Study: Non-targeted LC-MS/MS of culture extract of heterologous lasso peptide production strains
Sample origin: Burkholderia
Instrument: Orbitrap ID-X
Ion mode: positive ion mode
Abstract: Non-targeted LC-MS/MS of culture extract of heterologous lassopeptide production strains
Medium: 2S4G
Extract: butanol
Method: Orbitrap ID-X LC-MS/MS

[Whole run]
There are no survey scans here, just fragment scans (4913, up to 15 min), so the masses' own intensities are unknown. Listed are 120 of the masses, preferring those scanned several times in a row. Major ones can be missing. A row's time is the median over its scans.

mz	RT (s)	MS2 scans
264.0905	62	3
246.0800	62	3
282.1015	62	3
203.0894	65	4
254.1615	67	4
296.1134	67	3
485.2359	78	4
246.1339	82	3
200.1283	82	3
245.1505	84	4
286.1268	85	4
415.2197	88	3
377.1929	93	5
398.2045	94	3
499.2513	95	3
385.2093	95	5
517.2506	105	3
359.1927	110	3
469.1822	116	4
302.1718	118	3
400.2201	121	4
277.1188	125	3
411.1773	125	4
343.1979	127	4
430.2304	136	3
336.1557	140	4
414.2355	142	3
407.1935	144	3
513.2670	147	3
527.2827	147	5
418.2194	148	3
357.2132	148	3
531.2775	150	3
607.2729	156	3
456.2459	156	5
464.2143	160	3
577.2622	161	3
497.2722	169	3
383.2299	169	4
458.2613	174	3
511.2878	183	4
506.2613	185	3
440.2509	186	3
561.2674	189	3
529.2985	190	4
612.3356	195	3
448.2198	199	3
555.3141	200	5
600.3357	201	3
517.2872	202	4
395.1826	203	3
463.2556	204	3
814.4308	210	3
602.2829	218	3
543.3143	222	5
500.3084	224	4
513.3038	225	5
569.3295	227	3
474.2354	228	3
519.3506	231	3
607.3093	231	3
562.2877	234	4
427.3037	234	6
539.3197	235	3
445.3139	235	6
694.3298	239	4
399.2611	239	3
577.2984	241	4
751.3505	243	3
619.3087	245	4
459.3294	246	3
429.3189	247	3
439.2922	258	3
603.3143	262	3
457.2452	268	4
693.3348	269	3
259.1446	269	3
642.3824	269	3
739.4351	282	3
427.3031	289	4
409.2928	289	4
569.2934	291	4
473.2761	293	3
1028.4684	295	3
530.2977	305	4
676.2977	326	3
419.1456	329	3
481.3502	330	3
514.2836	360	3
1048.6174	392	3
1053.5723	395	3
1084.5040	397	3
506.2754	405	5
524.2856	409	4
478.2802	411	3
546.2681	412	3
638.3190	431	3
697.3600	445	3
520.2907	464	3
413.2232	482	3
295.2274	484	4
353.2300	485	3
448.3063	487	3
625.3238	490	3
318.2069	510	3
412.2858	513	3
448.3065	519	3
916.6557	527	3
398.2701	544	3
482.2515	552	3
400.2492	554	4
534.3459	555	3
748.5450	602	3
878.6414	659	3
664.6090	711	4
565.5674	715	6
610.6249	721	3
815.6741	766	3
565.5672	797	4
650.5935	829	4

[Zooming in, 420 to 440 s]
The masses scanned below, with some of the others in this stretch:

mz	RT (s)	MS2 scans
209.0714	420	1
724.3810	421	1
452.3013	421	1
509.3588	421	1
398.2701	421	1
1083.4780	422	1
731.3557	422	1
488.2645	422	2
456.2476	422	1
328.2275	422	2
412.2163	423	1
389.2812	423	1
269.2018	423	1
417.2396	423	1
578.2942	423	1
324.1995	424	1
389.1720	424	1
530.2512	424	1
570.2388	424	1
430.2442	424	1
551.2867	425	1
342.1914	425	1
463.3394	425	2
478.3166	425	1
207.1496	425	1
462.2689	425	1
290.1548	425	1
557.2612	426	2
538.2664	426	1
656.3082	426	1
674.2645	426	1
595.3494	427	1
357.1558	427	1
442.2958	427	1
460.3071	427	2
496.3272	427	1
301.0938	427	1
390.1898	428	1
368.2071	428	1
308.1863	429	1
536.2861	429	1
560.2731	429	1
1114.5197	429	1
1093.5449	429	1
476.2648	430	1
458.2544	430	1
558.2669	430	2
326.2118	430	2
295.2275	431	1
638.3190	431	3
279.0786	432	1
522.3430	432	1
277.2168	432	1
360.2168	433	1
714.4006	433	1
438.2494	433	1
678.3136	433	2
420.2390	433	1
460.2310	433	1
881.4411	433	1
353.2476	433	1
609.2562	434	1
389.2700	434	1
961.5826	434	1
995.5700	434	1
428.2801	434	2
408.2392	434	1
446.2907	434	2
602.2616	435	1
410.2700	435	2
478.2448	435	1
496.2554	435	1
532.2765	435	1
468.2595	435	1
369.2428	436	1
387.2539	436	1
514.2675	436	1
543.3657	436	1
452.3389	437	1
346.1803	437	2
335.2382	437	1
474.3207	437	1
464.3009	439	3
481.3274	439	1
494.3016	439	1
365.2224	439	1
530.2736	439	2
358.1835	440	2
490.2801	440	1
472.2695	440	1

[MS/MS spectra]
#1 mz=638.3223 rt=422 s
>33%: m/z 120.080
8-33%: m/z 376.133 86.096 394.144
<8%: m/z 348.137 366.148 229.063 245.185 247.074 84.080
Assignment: Ion C30H48N5O8S+, likely [M+H]+ of C30H47N5O8S; structure open. Confidence 0.97.
Peak assignments:
- m/z 86.096 C5H12N+
- m/z 120.080 C8H10N+
- m/z 366.148 C17H24N3O4S+
- m/z 376.133 C18H22N3O4S+
- m/z 394.144 C18H24N3O5S+

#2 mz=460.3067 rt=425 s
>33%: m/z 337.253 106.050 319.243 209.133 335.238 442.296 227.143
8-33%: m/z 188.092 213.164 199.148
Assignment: Ion formula C27H42NO5+; adduct and structure open. Confidence 1.00.
Peak assignments:
- m/z 106.050 C3H8NO3+
- m/z 188.092 C8H14NO4+
- m/z 199.148 C15H19+
- m/z 209.133 C16H17+
- m/z 213.164 C16H21+
- m/z 227.143 C16H19O+
- m/z 319.243 C24H31+
- m/z 335.238 C24H31O+
- m/z 337.253 C24H33O+
- m/z 442.296 C27H40NO4+

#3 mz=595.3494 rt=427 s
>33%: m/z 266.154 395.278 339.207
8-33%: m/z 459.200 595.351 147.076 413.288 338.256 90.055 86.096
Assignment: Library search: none. No confident formula. Small ions: 147.076 C5H11N2O3+, 90.055 C3H8NO2+, 86.096 C5H12N+.

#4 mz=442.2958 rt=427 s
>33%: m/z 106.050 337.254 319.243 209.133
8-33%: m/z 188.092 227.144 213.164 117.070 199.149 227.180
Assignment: Level 3: related to the [M+H-2H2O]+ ion of Ser-DCA, CC(CCC(=O)NC(CO)C(=O)O)C1CCC2C3CCC4CC(O)CCC4(C)C3CC(O)C12C, with -H2 (-2.0157 Da). Ion formula C27H40NO4+. The link is tentative.
Peak assignments:
- m/z 106.050 C3H8NO3+
- m/z 117.070 C9H9+
- m/z 188.092 C8H14NO4+
- m/z 199.149 C15H19+
- m/z 209.133 C16H17+
- m/z 213.164 C16H21+
- m/z 227.144 C16H19O+
- m/z 227.180 C17H23+
- m/z 319.243 C24H31+
- m/z 337.254 C24H33O+

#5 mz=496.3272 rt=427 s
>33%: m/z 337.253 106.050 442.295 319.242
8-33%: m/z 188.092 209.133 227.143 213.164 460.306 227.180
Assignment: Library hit: Ser-CA; C27H45NO7; [M+H]+; CC(CCC(=O)NC(CO)C(=O)O)C1CCC2C3C(O)CC4CC(O)CCC4(C)C3CC(O)C12C.
Peak assignments:
- m/z 106.050 C3H8NO3+
- m/z 188.092 C8H14NO4+ (piece *C(C)CCC(=O)NC(CO)C(=O)O)
- m/z 209.133 C16H17+
- m/z 213.164 C16H21+
- m/z 227.143 C16H19O+
- m/z 227.180 C17H23+
- m/z 319.242 C24H31+
- m/z 337.253 C24H33O+
- m/z 442.295 C27H40NO4+
- m/z 460.306 C27H42NO5+

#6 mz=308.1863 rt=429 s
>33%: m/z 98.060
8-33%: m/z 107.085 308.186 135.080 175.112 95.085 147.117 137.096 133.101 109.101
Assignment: Ion formula C17H26NO4+; adduct and structure open. Confidence 1.00.
Peak assignments:
- m/z 95.085 C7H11+
- m/z 98.060 C5H8NO+
- m/z 107.085 C8H11+
- m/z 109.101 C8H13+
- m/z 133.101 C10H13+
- m/z 135.080 C9H11O+
- m/z 137.096 C9H13O+
- m/z 147.117 C11H15+
- m/z 175.112 C12H15O+
- m/z 308.186 C17H26NO4+ (precursor)

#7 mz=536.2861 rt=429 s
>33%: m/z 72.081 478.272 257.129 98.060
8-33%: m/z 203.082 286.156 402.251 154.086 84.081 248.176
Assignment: Ion C28H42NO9+, likely [M+H]+ of C28H41NO9; structure open. A better scan would help confirm this. Confidence 0.77.
Peak assignments:
- m/z 72.081 C4H10N+
- m/z 84.081 C5H10N+
- m/z 98.060 C5H8NO+
- m/z 154.086 C8H12NO2+
- m/z 286.156 C18H22O3+•

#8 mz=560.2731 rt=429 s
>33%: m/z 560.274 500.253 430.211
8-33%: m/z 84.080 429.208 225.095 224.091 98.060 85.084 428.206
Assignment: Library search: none. No confident formula. Precursor loses C2H4O2 to 500.253. Small ions: 84.080 C5H10N+.

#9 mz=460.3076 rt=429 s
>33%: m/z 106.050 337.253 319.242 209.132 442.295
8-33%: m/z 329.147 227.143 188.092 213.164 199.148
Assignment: Appears at about the same time as scan 5, and the two masses fit one molecule, C27H45NO7, as [M+H]+ there and [M+H-2H2O]+ here. Ser-CA, C27H45NO7, [M+H-2H2O]+, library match (level 2). SMILES CC(CCC(=O)NC(CO)C(=O)O)C1CCC2C3C(O)CC4CC(O)CCC4(C)C3CC(O)C12C.
Peak assignments:
- m/z 106.050 C3H8NO3+
- m/z 188.092 C8H14NO4+ (piece *C(C)CCC(=O)NC(CO)C(=O)O)
- m/z 199.148 C15H19+
- m/z 209.132 C16H17+
- m/z 213.164 C16H21+
- m/z 227.143 C16H19O+
- m/z 319.242 C24H31+
- m/z 337.253 C24H33O+
- m/z 442.295 C27H40NO4+

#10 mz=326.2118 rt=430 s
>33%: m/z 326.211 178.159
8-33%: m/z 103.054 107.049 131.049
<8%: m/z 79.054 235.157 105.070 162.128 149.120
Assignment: Ion formula C21H28NO2+; adduct and structure open. Confidence 0.99.
Peak assignments:
- m/z 79.054 C6H7+
- m/z 103.054 C8H7+
- m/z 107.049 C7H7O+
- m/z 131.049 C9H7O+
- m/z 178.159 C12H20N+
- m/z 326.211 C21H28NO2+ (precursor)

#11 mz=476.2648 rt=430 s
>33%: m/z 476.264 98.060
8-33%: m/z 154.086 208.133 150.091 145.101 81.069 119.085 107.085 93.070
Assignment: Ion formula C26H38NO7+; adduct and structure open. Confidence 0.94.
Peak assignments:
- m/z 81.069 C6H9+
- m/z 93.070 C7H9+
- m/z 98.060 C5H8NO+
- m/z 107.085 C8H11+
- m/z 119.085 C9H11+
- m/z 145.101 C11H13+
- m/z 150.091 C9H12NO+
- m/z 154.086 C8H12NO2+
- m/z 208.133 C12H18NO2+
- m/z 476.264 C26H38NO7+ (precursor)

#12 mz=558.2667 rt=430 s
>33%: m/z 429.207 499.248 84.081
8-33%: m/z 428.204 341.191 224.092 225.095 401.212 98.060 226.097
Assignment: Comes out with scan 7, and the two masses fit one molecule, C28H41NO9, as [M+H]+ there and [M+Na]+ here. The ion is then C28H41NNaO9+.

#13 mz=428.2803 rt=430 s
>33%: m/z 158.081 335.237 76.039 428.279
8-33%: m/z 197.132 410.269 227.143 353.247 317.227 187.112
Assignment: Ion formula C26H38NO4+; adduct and structure open. Confidence 1.00. Class: Steroids and steroid derivatives.
Peak assignments:
- m/z 76.039 C2H6NO2+
- m/z 158.081 C7H12NO3+
- m/z 187.112 C13H15O+
- m/z 197.132 C15H17+
- m/z 227.143 C16H19O+
- m/z 317.227 C24H29+
- m/z 335.237 C24H31O+
- m/z 353.247 C24H33O2+
- m/z 410.269 C26H36NO3+
- m/z 428.279 C26H38NO4+ (precursor)

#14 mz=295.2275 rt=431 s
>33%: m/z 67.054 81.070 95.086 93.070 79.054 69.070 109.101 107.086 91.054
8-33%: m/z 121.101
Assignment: Ion formula C18H31O3+; adduct and structure open. Confidence 1.00.
Peak assignments:
- m/z 67.054 C5H7+
- m/z 69.070 C5H9+
- m/z 79.054 C6H7+
- m/z 81.070 C6H9+
- m/z 91.054 C7H7+
- m/z 93.070 C7H9+
- m/z 95.086 C7H11+
- m/z 107.086 C8H11+
- m/z 109.101 C8H13+
- m/z 121.101 C9H13+

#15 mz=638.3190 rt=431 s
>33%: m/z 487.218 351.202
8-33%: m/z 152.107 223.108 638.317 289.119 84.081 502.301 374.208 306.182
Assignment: Ion C33H44N5O8+, likely [M+H]+ of C33H43N5O8; structure open. Confidence 0.84.
Peak assignments:
- m/z 84.081 C5H10N+
- m/z 152.107 C9H14NO+
- m/z 223.108 C11H15N2O3+
- m/z 289.119 C15H17N2O4+
- m/z 306.182 C16H24N3O3+
- m/z 374.208 C20H28N3O4+
- m/z 487.218 C24H31N4O7+
- m/z 502.301 C26H40N5O5+
- m/z 638.317 C33H44N5O8+ (precursor)

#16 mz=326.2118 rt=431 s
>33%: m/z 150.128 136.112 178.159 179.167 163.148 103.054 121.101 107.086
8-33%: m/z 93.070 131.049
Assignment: Ion formula C21H28NO2+; adduct and structure open. Confidence 0.97.
Peak assignments:
- m/z 93.070 C7H9+
- m/z 103.054 C8H7+
- m/z 107.086 C8H11+
- m/z 121.101 C9H13+
- m/z 131.049 C9H7O+
- m/z 136.112 C9H14N+
- m/z 150.128 C10H16N+
- m/z 163.148 C12H19+
- m/z 178.159 C12H20N+

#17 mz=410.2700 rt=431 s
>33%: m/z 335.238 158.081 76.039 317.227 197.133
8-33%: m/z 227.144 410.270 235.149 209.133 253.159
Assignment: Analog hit: Glycoursodeoxycholic acid | CC(CCC(=O)NCC(=O)O)C1CCC2C3C(O)CC4CC(O)CCC4(C)C3CCC12C | [M+H-2H2O]+ | delta -4.0313 | -H4. That gives C26H36NO3+. The scaffold is a hypothesis.
Peak assignments:
- m/z 76.039 C2H6NO2+
- m/z 158.081 C7H12NO3+
- m/z 197.133 C15H17+
- m/z 209.133 C16H17+
- m/z 235.149 C18H19+
- m/z 317.227 C24H29+
- m/z 335.238 C24H31O+
- m/z 410.270 C26H36NO3+ (precursor)

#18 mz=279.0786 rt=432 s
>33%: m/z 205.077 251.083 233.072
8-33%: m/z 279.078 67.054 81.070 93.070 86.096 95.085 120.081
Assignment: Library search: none. No confident formula. Precursor loses CO to 251.083, CH2O2 to 233.072. Small ions: 120.081 C8H10N+, 95.085 C7H11+, 93.070 C7H9+, 81.070 C6H9+, 67.054 C5H7+.

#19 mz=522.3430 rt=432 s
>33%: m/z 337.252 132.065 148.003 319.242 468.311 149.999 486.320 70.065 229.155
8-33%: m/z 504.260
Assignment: C29H48NO7+ fits the precursor's mass; [M+H]+ of C29H47NO7. Structure not assigned.
Peak assignments:
- m/z 70.065 C4H8N+
- m/z 132.065 C5H10NO3+
- m/z 468.311 C29H42NO4+
- m/z 486.320 C29H44NO5+

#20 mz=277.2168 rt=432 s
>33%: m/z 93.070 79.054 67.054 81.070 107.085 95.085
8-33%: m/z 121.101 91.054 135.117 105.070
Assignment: Ion formula C18H29O2+; adduct and structure open. Confidence 1.00.
Peak assignments:
- m/z 67.054 C5H7+
- m/z 79.054 C6H7+
- m/z 81.070 C6H9+
- m/z 91.054 C7H7+
- m/z 93.070 C7H9+
- m/z 95.085 C7H11+
- m/z 105.070 C8H9+
- m/z 107.085 C8H11+
- m/z 121.101 C9H13+
- m/z 135.117 C10H15+

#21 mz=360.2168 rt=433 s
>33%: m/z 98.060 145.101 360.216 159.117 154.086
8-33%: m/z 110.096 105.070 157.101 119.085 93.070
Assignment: Best ion formula, uncertain: C21H30NO4+. This ion alone may not settle the call. Confidence 0.70.
Peak assignments:
- m/z 93.070 C7H9+
- m/z 98.060 C5H8NO+
- m/z 105.070 C8H9+
- m/z 110.096 C7H12N+
- m/z 119.085 C9H11+
- m/z 145.101 C11H13+
- m/z 154.086 C8H12NO2+
- m/z 157.101 C12H13+
- m/z 159.117 C12H15+
- m/z 360.216 C21H30NO4+ (precursor)

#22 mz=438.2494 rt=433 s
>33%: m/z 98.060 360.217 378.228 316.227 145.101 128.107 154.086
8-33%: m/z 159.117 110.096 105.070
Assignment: Ion C23H36NO7+, likely [M+H]+ of C23H35NO7; structure open. Confidence 0.81.
Peak assignments:
- m/z 98.060 C5H8NO+
- m/z 105.070 C8H9+
- m/z 110.096 C7H12N+
- m/z 128.107 C7H14NO+
- m/z 145.101 C11H13+
- m/z 154.086 C8H12NO2+
- m/z 159.117 C12H15+
- m/z 316.227 C20H30NO2+
- m/z 360.217 C21H30NO4+
- m/z 378.228 C21H32NO5+

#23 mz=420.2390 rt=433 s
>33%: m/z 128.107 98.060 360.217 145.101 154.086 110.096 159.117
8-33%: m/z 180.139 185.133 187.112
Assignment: Comes out with scan 22, and together they fit one molecule, C23H35NO7, as [M+H]+ there and [M+H-H2O]+ here. That would make the ion C23H34NO6+.
Peak assignments:
- m/z 98.060 C5H8NO+
- m/z 110.096 C7H12N+
- m/z 128.107 C7H14NO+
- m/z 145.101 C11H13+
- m/z 154.086 C8H12NO2+
- m/z 159.117 C12H15+
- m/z 180.139 C11H18NO+
- m/z 185.133 C14H17+
- m/z 187.112 C13H15O+
- m/z 360.217 C21H30NO4+

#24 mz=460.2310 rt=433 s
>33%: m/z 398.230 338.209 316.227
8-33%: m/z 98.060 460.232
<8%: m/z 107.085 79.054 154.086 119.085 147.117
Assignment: Elutes with scan 22, and together they fit one molecule, C23H35NO7, as [M+H]+ there and [M+Na]+ here. So this ion is probably C23H35NNaO7+.
Peak assignments:
- m/z 79.054 C6H7+
- m/z 98.060 C5H8NO+
- m/z 107.085 C8H11+
- m/z 154.086 C8H12NO2+
- m/z 316.227 C20H30NO2+
- m/z 338.209 C20H29NNaO2+
- m/z 398.230 C22H33NNaO4+
- m/z 460.232 C23H35NNaO7+ (precursor)

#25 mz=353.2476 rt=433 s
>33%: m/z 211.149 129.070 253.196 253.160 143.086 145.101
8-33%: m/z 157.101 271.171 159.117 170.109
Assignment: Ion formula C24H33O2+; adduct and structure open. Possibly formed in the source. Confidence 1.00.
Peak assignments:
- m/z 129.070 C10H9+
- m/z 143.086 C11H11+
- m/z 145.101 C11H13+
- m/z 157.101 C12H13+
- m/z 159.117 C12H15+
- m/z 170.109 C13H14+•
- m/z 211.149 C16H19+
- m/z 253.160 C18H21O+
- m/z 253.196 C19H25+

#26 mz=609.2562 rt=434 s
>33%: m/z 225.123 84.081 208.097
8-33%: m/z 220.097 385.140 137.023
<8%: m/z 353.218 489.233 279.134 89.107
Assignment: Ion C31H37N4O9+, likely [M+H]+ of C31H36N4O9; structure open. Confidence 0.76.
Chance of each structure for C31H36N4O9 [M+H]+:
- O=C(NCCCCC(NC(=O)c1cccc(O)c1O)C(=O)NCCCCNC(=O)c1cccc(O)c1O)c1ccccc1O (in silico) 9%
- O=C(NC(CCCCNC(=O)c1cccc(O)c1O)C(=O)NCCCCNC(=O)c1cccc(O)c1O)c1cccc(O)c1 (in silico) 8%
- none of these 83%
Peak assignments:
- m/z 84.081 C5H10N+
- m/z 137.023 C7H5O3+
- m/z 208.097 C11H14NO3+
- m/z 220.097 C12H14NO3+
- m/z 225.123 C11H17N2O3+
- m/z 385.140 C20H21N2O6+
- m/z 489.233 C24H33N4O7+

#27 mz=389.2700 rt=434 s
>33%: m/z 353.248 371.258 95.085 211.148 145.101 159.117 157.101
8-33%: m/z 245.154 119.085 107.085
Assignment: Formula only (level 4): ion C24H37O4+; adduct uncertain.
Peak assignments:
- m/z 95.085 C7H11+
- m/z 107.085 C8H11+
- m/z 119.085 C9H11+
- m/z 145.101 C11H13+
- m/z 157.101 C12H13+
- m/z 159.117 C12H15+
- m/z 211.148 C16H19+
- m/z 245.154 C16H21O2+
- m/z 353.248 C24H33O2+
- m/z 371.258 C24H35O3+

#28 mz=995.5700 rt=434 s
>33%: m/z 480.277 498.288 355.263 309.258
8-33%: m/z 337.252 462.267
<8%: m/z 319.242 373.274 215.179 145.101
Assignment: Best ion formula, uncertain: C52H87N2O12S2+. This ion alone may not settle the call. Confidence 0.76.
Peak assignments:
- m/z 215.179 C16H23+
- m/z 309.258 C23H33+
- m/z 355.263 C24H35O2+
- m/z 373.274 C24H37O3+
- m/z 462.267 C26H40NO4S+

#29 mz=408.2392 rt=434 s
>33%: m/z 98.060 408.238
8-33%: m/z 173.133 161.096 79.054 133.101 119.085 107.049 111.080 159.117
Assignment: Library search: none. Candidate ion formulas, none certain: C22H34NO6+, score 0.82. Under C22H34NO6+: assigned ions: 173.133 C13H17+, 161.096 C11H13O+, 159.117 C12H15+, 133.101 C10H13+, 119.085 C9H11+, 111.080 C7H11O+, 107.049 C7H7O+, 79.054 C6H7+.

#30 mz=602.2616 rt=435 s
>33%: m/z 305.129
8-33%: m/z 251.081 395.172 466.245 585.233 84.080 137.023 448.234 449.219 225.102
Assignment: Ion C32H36N5O7+, likely [M+H]+ of C32H35N5O7; structure open. Confidence 0.92.
Peak assignments:
- m/z 84.080 C5H10N+
- m/z 137.023 C7H5O3+
- m/z 225.102 C14H13N2O+
- m/z 251.081 C15H11N2O2+
- m/z 305.129 C19H17N2O2+
- m/z 395.172 C21H23N4O4+
- m/z 449.219 C25H29N4O4+
- m/z 466.245 C25H32N5O4+
- m/z 585.233 C32H33N4O7+

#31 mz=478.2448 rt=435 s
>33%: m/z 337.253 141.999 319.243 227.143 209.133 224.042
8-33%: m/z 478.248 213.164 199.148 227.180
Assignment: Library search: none. Candidate ion formulas, none certain: C26H40NO3S2+, score 0.26.

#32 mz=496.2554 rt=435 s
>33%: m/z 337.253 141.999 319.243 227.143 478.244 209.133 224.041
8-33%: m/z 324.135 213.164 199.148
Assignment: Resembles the [M+H-2H2O]+ spectrum of Taurocholic acid (CC(CCC(=O)NCCS(=O)(=O)O)C1CCC2C3C(O)CC4CC(O)CCC4(C)C3CC(O)C12C, m/z 480.2778); the precursor differs by +S -O. That gives C26H42NO4S2+. The link is tentative.
Peak assignments:
- m/z 141.999 C2H8NO2S2+
- m/z 199.148 C15H19+
- m/z 209.133 C16H17+
- m/z 213.164 C16H21+
- m/z 224.041 C7H14NO3S2+
- m/z 227.143 C16H19O+
- m/z 319.243 C24H31+
- m/z 337.253 C24H33O+
- m/z 478.244 C26H40NO3S2+

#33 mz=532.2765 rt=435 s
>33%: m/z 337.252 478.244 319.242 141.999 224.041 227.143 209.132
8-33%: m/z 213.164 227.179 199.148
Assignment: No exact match. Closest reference: Taurocholic acid, CC(CCC(=O)NCCS(=O)(=O)O)C1CCC2C3C(O)CC4CC(O)CCC4(C)C3CC(O)C12C ([M+H]+ 516.2990), shifted by +15.9772 (+S -O). That gives C26H45NO6S2 ([M+H]+). The link is tentative.
Peak assignments:
- m/z 141.999 C2H8NO2S2+
- m/z 199.148 C15H19+
- m/z 209.132 C16H17+
- m/z 213.164 C16H21+
- m/z 224.041 C7H14NO3S2+
- m/z 227.143 C16H19O+
- m/z 227.179 C17H23+
- m/z 319.242 C24H31+
- m/z 337.252 C24H33O+
- m/z 478.244 C26H40NO3S2+

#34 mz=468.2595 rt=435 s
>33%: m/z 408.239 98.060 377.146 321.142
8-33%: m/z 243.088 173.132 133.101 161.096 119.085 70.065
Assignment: Ion formula C24H38NO8+; adduct and structure open. Confidence 0.97.
Peak assignments:
- m/z 70.065 C4H8N+
- m/z 98.060 C5H8NO+
- m/z 119.085 C9H11+
- m/z 133.101 C10H13+
- m/z 161.096 C11H13O+
- m/z 173.132 C13H17+
- m/z 408.239 C22H34NO6+

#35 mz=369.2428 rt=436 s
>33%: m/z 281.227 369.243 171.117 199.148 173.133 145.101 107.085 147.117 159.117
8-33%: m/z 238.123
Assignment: Ion formula C24H33O3+; adduct and structure open. Confidence 1.00.
Peak assignments:
- m/z 107.085 C8H11+
- m/z 145.101 C11H13+
- m/z 147.117 C11H15+
- m/z 159.117 C12H15+
- m/z 171.117 C13H15+
- m/z 173.133 C13H17+
- m/z 199.148 C15H19+
- m/z 281.227 C21H29+
- m/z 369.243 C24H33O3+ (precursor)

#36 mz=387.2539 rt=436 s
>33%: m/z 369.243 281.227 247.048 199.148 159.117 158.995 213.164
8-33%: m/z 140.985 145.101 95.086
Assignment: Ion C24H35O4+, likely [M+H-2H2O]+ of C24H38O6; structure open. Confidence 0.84.
Chance of each structure for C24H38O6 [M+H-2H2O]+:
- CC(CC(=O)C(=O)O)C1CCC2C3C(O)CC4CC(O)CCC4(C)C3CC(O)C12C (in silico) 19%
- none of these 81%
Peak assignments:
- m/z 95.086 C7H11+
- m/z 145.101 C11H13+
- m/z 159.117 C12H15+
- m/z 199.148 C15H19+
- m/z 213.164 C16H21+
- m/z 281.227 C21H29+
- m/z 369.243 C24H33O3+

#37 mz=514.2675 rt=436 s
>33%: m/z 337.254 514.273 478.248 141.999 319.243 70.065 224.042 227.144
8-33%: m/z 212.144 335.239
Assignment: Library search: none. No confident formula. Small ions: 70.065 C4H8N+.

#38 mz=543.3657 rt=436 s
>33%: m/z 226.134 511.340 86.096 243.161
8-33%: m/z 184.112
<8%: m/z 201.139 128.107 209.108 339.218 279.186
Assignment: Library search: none. No confident formula. Precursor loses CH4O to 511.340. Small ions: 128.107 C7H14NO+, 86.096 C5H12N+.

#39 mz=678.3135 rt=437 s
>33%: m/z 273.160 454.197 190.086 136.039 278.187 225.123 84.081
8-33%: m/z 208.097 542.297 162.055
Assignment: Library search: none. No confident formula. Small ions: 84.081 C5H10N+.

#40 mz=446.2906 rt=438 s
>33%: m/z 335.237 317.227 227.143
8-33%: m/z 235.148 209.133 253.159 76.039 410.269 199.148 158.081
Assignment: [M+H-H2O]+ of C26H41NO6; a weak lead is 7-oxo-glycodeoxycholate, CC(CCC(=O)NCC(=O)O)C1CCC2C3C(=O)CC4CC(O)CCC4(C)C3CC(O)C12C or something close to it. Confidence 0.52.
Chance of each structure for C26H41NO6 [M+H-H2O]+:
- 7-oxo-glycodeoxycholate, CC(CCC(=O)NCC(=O)O)C1CCC2C3C(=O)CC4CC(O)CCC4(C)C3CC(O)C12C 43%
- none of these 57%
Peak assignments:
- m/z 76.039 C2H6NO2+
- m/z 158.081 C7H12NO3+
- m/z 199.148 C15H19+
- m/z 209.133 C16H17+
- m/z 227.143 C16H19O+
- m/z 235.148 C18H19+
- m/z 253.159 C18H21O+
- m/z 317.227 C24H29+
- m/z 335.237 C24H31O+
- m/z 410.269 C26H36NO3+

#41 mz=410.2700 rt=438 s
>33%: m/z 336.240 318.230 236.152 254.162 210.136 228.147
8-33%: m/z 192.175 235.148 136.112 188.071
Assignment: Best ion formula, uncertain: C26H36NO3+. A better scan would help confirm this. Much of the strong signal is not assigned to this ion.

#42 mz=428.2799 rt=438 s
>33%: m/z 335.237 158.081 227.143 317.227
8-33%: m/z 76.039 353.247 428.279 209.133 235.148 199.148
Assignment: Comes out with scan 40, and together they fit one molecule, C26H41NO6, as [M+H-H2O]+ there and [M+H-2H2O]+ here. That would make the ion C26H38NO4+.
Peak assignments:
- m/z 76.039 C2H6NO2+
- m/z 158.081 C7H12NO3+
- m/z 199.148 C15H19+
- m/z 209.133 C16H17+
- m/z 227.143 C16H19O+
- m/z 235.148 C18H19+
- m/z 317.227 C24H29+
- m/z 335.237 C24H31O+
- m/z 353.247 C24H33O2+
- m/z 428.279 C26H38NO4+ (precursor)

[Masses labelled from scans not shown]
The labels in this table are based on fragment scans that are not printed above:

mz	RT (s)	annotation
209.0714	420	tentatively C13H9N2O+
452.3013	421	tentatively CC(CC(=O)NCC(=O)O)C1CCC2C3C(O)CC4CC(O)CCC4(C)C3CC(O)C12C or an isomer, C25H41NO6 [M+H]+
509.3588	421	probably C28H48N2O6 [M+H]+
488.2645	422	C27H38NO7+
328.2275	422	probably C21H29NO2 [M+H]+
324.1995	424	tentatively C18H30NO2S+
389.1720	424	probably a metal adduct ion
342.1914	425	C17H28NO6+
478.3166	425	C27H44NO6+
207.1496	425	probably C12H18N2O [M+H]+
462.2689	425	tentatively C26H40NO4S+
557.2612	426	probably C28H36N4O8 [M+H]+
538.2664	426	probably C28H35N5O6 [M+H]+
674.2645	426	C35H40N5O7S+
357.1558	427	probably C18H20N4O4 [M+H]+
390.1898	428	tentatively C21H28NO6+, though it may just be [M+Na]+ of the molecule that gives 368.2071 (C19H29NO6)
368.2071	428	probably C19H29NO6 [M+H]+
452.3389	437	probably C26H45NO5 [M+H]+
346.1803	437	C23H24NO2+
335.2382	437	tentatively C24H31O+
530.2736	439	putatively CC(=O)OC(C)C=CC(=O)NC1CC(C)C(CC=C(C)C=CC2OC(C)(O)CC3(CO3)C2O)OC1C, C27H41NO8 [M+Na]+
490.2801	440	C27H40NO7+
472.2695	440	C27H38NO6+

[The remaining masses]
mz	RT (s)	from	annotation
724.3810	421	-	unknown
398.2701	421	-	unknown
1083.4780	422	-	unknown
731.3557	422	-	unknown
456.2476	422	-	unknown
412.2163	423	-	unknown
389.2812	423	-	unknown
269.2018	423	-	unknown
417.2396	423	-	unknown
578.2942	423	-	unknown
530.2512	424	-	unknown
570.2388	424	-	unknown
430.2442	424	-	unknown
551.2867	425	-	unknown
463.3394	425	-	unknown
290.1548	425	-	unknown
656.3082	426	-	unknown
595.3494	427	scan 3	unknown
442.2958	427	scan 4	C27H40NO4+
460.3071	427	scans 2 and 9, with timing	probably [M+H-2H2O]+ of the molecule that gives 496.3272 (putatively Ser-CA)
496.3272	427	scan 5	putatively Ser-CA, C27H45NO7 [M+H]+
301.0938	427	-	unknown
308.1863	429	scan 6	C17H26NO4+
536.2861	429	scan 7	probably C28H41NO9 [M+H]+
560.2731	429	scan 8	unknown
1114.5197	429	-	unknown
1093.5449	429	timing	probably [2M+Na]+ of the molecule that gives 536.2861 (C28H41NO9)
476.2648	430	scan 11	C26H38NO7+
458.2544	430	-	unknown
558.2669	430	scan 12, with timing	probably [M+Na]+ of the molecule that gives 536.2861 (C28H41NO9)
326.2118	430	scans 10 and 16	C21H28NO2+
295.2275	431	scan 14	C18H31O3+
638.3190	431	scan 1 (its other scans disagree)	probably C30H47N5O8S [M+H]+
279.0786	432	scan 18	unknown
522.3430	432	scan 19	probably C29H47NO7 [M+H]+
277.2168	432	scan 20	C18H29O2+
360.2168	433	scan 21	tentatively C21H30NO4+
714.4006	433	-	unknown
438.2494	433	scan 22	probably C23H35NO7 [M+H]+
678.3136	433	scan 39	unknown
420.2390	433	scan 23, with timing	probably [M+H-H2O]+ of the molecule that gives 438.2494 (C23H35NO7)
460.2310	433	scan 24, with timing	probably [M+Na]+ of the molecule that gives 438.2494 (C23H35NO7)
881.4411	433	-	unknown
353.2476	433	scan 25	C24H33O2+
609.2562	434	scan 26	probably C31H36N4O9 [M+H]+
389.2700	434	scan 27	C24H37O4+
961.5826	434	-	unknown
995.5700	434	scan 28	tentatively C52H87N2O12S2+
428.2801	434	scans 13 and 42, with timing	probably [M+H-2H2O]+ of the molecule that gives 446.2907 (tentatively 7-oxo-glycodeoxycholate or an isomer)
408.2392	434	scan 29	unknown
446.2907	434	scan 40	tentatively 7-oxo-glycodeoxycholate or an isomer, C26H41NO6 [M+H-H2O]+
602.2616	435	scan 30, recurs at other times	probably C32H35N5O7 [M+H]+ (perhaps background, or a peak's tail)
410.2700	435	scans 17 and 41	C26H36NO3+
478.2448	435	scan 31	unknown
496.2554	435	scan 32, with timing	probably [M+H-2H2O]+ of the molecule that gives 532.2765 (C26H45NO6S2)
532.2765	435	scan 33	probably C26H45NO6S2 [M+H]+
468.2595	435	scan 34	C24H38NO8+
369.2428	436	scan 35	C24H33O3+
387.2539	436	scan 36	probably C24H38O6 [M+H-2H2O]+
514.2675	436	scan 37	unknown
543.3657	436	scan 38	unknown
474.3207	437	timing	probably [M+Na]+ of the molecule that gives 452.3389 (C26H45NO5)
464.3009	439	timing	probably [M+H]+ of the molecule that gives 446.2907 (tentatively 7-oxo-glycodeoxycholate or an isomer)
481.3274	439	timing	probably [M+NH4]+ of the molecule that gives 446.2907 (tentatively 7-oxo-glycodeoxycholate or an isomer)
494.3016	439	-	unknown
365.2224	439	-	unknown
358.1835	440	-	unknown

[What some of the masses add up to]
- At 427 s, 2 masses probably come from one molecule, putatively Ser-CA (C27H45NO7): 496.3272 [M+H]+ and 460.3071 [M+H-2H2O]+.
- At 429 s, 3 masses probably come from one molecule, C28H41NO9: 536.2861 [M+H]+, 558.2669 [M+Na]+ and 1093.5449 [2M+Na]+.
- At 433 s, 3 masses probably come from one molecule, C23H35NO7: 438.2494 [M+H]+, 460.2310 [M+Na]+ and 420.2390 [M+H-H2O]+.
- At 434 s, 4 masses probably come from one molecule, tentatively 7-oxo-glycodeoxycholate or an isomer (C26H41NO6): 446.2907 [M+H-H2O]+, 464.3009 [M+H]+, 481.3274 [M+NH4]+ and 428.2801 [M+H-2H2O]+.
- At 435 s, 2 masses probably come from one molecule, C26H45NO6S2: 532.2765 [M+H]+ and 496.2554 [M+H-2H2O]+.
- At 437 s, 2 masses probably come from one molecule, C26H45NO5: 452.3389 [M+H]+ and 474.3207 [M+Na]+.